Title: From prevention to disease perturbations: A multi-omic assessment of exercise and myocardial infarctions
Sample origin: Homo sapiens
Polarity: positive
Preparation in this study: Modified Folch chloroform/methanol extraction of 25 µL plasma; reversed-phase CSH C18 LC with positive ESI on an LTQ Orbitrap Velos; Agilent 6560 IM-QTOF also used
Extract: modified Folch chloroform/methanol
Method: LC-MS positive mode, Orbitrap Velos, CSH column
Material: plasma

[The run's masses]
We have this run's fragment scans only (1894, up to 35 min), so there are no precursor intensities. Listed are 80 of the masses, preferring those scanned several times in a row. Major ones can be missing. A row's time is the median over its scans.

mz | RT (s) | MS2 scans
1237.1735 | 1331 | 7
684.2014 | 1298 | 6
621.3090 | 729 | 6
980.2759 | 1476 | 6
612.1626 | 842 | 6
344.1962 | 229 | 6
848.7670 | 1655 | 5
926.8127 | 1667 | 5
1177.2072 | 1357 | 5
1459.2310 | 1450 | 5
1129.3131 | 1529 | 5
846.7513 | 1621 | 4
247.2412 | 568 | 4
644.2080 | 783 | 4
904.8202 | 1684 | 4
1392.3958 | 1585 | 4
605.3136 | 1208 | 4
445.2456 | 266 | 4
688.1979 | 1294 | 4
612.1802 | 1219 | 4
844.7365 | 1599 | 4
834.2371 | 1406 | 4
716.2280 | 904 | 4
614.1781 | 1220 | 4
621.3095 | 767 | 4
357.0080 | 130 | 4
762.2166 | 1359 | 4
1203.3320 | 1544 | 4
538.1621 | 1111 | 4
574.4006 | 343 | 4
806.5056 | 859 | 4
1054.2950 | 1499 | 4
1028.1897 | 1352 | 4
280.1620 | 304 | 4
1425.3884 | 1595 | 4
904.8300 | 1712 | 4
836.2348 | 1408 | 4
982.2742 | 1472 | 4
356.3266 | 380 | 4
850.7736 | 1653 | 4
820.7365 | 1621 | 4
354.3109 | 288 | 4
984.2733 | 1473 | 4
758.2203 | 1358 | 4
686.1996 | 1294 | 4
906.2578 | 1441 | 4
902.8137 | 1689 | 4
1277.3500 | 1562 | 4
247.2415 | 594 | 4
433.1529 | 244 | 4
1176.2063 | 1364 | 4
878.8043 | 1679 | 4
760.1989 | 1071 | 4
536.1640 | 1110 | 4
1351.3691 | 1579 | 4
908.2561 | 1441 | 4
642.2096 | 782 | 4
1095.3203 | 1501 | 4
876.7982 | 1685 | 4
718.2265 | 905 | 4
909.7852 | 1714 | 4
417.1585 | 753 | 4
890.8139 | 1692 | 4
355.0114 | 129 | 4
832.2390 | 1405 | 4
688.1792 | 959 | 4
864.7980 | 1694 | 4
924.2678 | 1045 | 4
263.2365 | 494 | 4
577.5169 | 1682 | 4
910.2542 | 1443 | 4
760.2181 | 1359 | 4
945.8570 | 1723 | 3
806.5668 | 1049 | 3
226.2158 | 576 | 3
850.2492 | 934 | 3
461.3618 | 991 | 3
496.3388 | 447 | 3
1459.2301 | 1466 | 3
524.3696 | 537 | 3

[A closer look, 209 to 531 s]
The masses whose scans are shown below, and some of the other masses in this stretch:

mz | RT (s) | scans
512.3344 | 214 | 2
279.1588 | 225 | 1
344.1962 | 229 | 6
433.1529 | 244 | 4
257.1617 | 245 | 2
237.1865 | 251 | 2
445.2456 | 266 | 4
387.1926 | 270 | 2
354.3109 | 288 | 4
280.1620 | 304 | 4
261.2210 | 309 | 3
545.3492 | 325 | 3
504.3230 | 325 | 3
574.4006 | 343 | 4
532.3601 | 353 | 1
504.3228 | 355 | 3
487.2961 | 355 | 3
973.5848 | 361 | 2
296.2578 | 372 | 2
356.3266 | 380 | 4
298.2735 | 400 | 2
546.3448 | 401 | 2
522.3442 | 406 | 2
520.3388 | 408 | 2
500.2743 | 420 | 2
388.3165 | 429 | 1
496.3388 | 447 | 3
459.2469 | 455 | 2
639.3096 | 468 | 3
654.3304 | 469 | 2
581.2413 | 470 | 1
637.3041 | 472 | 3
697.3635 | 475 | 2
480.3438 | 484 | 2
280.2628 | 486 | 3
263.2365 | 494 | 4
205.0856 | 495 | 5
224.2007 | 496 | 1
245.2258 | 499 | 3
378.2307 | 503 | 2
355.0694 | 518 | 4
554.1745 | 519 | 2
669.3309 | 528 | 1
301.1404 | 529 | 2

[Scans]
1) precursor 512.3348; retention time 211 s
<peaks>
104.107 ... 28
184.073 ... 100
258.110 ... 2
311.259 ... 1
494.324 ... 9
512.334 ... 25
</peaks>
A weak lead: LPC 16:0;O, C24H50NO8P, [M+H]+. Estimated probability 0.99.
Peak assignments: 512.334 C24H51NO8P+ (precursor); 494.324 C24H49NO7P+ (loss of H2O); 184.073 C5H15NO4P+; 104.107 C5H14NO+

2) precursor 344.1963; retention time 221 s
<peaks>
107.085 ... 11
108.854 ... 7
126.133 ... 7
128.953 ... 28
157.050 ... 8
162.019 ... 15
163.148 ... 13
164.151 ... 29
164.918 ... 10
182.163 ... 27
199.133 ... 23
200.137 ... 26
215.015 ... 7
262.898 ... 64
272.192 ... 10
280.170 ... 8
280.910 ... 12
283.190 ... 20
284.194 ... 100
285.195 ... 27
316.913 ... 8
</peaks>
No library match. Formula: undetermined. Fragments with one fitting formula: 163.148 C12H19+, 107.085 C8H11+.

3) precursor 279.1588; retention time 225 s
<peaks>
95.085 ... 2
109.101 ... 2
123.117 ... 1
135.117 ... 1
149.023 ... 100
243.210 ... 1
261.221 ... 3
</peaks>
C16H23O4+; most likely C16H22O4 as [M+H]+. No structure assigned. Estimated probability 0.99. Class: Benzene and substituted derivatives.
Peak assignments: 149.023 C8H5O3+

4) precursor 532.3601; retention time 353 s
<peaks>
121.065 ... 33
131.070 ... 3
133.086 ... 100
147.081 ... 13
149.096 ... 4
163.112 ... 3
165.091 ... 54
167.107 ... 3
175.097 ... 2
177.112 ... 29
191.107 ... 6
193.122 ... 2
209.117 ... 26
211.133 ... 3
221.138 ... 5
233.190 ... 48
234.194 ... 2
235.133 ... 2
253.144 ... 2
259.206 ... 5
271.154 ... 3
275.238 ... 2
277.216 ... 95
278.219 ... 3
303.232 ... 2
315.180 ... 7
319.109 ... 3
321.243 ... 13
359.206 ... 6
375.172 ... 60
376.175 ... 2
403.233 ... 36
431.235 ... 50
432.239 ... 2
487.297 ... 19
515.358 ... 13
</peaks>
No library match. Formula: undetermined. Fragments with one fitting formula: 133.086 C6H13O3+, 121.065 C8H9O+. Often a marker: 133.086 (polyethylene glycol unit); isomers are possible.

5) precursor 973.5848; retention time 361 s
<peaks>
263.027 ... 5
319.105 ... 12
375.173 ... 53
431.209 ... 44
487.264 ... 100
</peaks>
Tentative composition C58H87O8P2+. A better scan would help confirm this. Estimated probability 0.82.
Peak assignments: 487.264 C35H35O2+; 431.209 C21H37O5P2+; 375.173 C28H23O+

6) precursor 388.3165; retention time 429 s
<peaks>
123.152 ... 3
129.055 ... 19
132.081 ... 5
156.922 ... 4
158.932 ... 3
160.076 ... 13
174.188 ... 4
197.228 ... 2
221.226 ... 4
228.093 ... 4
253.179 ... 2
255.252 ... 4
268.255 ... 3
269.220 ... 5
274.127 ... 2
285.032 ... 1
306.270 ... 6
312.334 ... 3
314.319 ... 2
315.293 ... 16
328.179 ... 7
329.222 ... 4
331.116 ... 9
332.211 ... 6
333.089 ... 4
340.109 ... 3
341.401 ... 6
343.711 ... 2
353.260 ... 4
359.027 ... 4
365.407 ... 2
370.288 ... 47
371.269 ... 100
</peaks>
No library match. Formula: undetermined. Fragments with one fitting formula: 132.081 C9H10N+, 129.055 C6H9O3+.

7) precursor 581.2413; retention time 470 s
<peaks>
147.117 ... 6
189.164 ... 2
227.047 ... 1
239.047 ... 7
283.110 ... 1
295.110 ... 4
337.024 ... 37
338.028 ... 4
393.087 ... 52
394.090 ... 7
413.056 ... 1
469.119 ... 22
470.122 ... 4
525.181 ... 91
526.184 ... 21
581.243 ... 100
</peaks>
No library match. Formula: undetermined. Mass differences fit C4H8 to 525.181. Fragments with one fitting formula: 147.117 C11H15+.

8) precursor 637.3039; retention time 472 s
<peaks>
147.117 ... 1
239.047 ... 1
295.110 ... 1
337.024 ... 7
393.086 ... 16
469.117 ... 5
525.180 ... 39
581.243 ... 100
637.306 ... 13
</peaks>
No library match. Tentative formulas, best first: C27H50NaO15+, score 0.40. Mass differences fit C4H8 to 581.243.

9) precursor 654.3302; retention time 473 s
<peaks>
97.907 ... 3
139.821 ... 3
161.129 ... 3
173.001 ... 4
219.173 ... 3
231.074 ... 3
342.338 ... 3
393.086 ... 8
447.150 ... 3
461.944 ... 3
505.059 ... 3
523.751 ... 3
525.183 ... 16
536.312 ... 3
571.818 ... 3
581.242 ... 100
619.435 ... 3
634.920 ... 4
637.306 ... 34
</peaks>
Tentative composition C33H54NO8P2+. Estimated probability 0.58.
Candidates for C33H50O8P2 [M+NH4]+, with the chance of each: CC(C)(C)c1ccc(OP2(=O)OCC3(CO2)COP(=O)(Oc2ccc(C(C)(C)C)cc2C(C)(C)C)OC3)c(C(C)(C)C)c1: 0.33; none of these: 0.67
Peak assignments: 637.306 C33H51O8P2+ (loss of NH3); 581.242 C29H43O8P2+ (loss of C4H11N); 393.086 C15H23O8P2+

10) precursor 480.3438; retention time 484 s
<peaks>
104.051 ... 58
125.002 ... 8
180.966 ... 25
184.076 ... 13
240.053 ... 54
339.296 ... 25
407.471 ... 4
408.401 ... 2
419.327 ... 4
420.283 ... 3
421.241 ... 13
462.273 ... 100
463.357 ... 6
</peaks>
Tentative composition C24H51NO6P+. A better scan would help confirm this.

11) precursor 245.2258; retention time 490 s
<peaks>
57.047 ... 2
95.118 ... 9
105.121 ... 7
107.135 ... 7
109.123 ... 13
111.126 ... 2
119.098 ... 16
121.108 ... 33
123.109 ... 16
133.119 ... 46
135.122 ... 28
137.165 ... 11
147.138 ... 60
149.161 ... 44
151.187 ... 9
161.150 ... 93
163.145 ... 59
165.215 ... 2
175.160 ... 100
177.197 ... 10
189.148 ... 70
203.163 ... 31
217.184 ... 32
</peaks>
Tentative composition C18H29+. Possibly formed in the source. Much of the strong signal is not assigned to this ion.

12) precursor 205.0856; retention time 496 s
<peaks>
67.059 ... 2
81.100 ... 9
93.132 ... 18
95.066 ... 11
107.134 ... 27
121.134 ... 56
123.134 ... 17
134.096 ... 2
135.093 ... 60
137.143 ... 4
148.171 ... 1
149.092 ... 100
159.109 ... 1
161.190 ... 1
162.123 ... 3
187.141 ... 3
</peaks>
Tentative composition C12H13O3+. A better scan would help confirm this. Much of the strong signal is not assigned to this ion.

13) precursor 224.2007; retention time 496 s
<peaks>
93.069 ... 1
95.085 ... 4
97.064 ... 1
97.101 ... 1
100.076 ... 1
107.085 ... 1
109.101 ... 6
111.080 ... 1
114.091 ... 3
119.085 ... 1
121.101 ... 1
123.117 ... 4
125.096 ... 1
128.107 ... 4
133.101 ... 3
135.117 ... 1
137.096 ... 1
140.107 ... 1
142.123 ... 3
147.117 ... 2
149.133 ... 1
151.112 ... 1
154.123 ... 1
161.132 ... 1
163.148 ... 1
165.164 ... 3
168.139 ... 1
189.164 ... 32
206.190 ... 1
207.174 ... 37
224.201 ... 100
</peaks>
A weak lead: FA 14:2 amide, C14H25NO, [M+H]+. Estimated probability 0.72.
Peak assignments: 224.201 C14H26NO+ (precursor); 207.174 C14H23O+ (loss of NH3); 189.164 C14H21+ (loss of H2O + NH3); 165.164 C12H21+ (loss of C2H5NO); 147.117 C11H15+; 142.123 C8H16NO+ (loss of C6H10); 128.107 C7H14NO+ (loss of C7H12); 123.117 C9H15+; 114.091 C6H12NO+; 109.101 C8H13+; 95.085 C7H11+

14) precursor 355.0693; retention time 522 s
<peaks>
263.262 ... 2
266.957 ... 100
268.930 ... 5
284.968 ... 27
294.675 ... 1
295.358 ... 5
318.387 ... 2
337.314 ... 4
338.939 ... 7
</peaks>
Reads as siloxane background ion. A better scan would help confirm this. Estimated probability 0.93.

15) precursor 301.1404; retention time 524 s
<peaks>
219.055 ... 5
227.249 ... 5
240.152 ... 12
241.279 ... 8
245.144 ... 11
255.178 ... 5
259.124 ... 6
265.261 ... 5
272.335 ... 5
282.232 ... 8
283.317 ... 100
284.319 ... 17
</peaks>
Ion formula C16H22NaO4+; adduct and structure open. This ion alone may not settle the call.

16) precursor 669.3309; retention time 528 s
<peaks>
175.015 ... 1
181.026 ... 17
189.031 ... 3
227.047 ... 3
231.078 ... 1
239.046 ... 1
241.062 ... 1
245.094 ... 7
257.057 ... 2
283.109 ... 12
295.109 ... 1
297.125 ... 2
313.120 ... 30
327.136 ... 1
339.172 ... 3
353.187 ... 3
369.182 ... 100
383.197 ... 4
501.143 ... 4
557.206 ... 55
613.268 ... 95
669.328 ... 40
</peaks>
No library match. Tentative formulas, best first: C41H46N2NaO5+, score 0.09. Mass differences fit C4H8 to 613.268.

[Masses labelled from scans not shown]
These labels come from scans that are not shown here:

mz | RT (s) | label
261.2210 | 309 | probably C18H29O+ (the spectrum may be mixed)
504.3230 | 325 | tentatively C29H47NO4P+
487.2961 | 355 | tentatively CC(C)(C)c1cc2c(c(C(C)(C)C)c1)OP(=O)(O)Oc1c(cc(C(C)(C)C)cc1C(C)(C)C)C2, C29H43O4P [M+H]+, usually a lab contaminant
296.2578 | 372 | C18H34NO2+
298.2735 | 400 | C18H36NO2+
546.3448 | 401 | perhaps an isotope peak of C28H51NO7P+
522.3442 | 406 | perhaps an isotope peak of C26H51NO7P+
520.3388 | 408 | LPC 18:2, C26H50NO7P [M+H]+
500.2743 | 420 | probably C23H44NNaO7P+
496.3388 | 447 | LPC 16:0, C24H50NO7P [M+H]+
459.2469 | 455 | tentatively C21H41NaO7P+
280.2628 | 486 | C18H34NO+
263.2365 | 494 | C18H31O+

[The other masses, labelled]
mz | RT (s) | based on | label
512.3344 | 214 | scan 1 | tentatively LPC 16:0;O, C24H50NO8P [M+H]+
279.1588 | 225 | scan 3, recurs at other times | probably C16H22O4 [M+H]+ (perhaps background, or a peak's tail)
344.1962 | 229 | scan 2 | no label
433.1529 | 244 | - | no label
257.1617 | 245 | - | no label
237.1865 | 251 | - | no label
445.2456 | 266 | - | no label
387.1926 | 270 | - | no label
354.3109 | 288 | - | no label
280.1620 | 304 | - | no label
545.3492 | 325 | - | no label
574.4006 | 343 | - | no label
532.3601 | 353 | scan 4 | no label
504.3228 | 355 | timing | probably [M+NH4]+ of the molecule that gives 487.2961 (C29H43O4P), usually a lab contaminant
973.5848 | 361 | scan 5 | tentatively C58H87O8P2+
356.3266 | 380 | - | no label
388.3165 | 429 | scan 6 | no label
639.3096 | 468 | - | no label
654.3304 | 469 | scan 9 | tentatively C33H54NO8P2+
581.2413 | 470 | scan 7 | no label
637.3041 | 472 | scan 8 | no label
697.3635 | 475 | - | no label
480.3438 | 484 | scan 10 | tentatively C24H51NO6P+
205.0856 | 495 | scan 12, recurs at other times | tentatively C12H13O3+ (the spectrum may be mixed) (perhaps background, or a peak's tail)
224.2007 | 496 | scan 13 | tentatively FA 14:2 amide, C14H25NO [M+H]+
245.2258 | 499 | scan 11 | tentatively C18H29+ (the spectrum may be mixed)
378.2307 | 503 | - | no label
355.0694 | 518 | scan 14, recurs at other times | probably a siloxane background ion (perhaps background, or a peak's tail)
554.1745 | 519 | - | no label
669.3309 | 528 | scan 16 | no label
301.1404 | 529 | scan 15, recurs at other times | probably C16H22NaO4+ (perhaps background, or a peak's tail)

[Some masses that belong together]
- At 355 s, 2 masses probably come from one molecule, tentatively CC(C)(C)c1cc2c(c(C(C)(C)C)c1)OP(=O)(O)Oc1c(cc(C(C)(C)C)cc1C(C)(C)C)C2 (C29H43O4P), usually a lab contaminant: 487.2961 [M+H]+ and 504.3228 [M+NH4]+.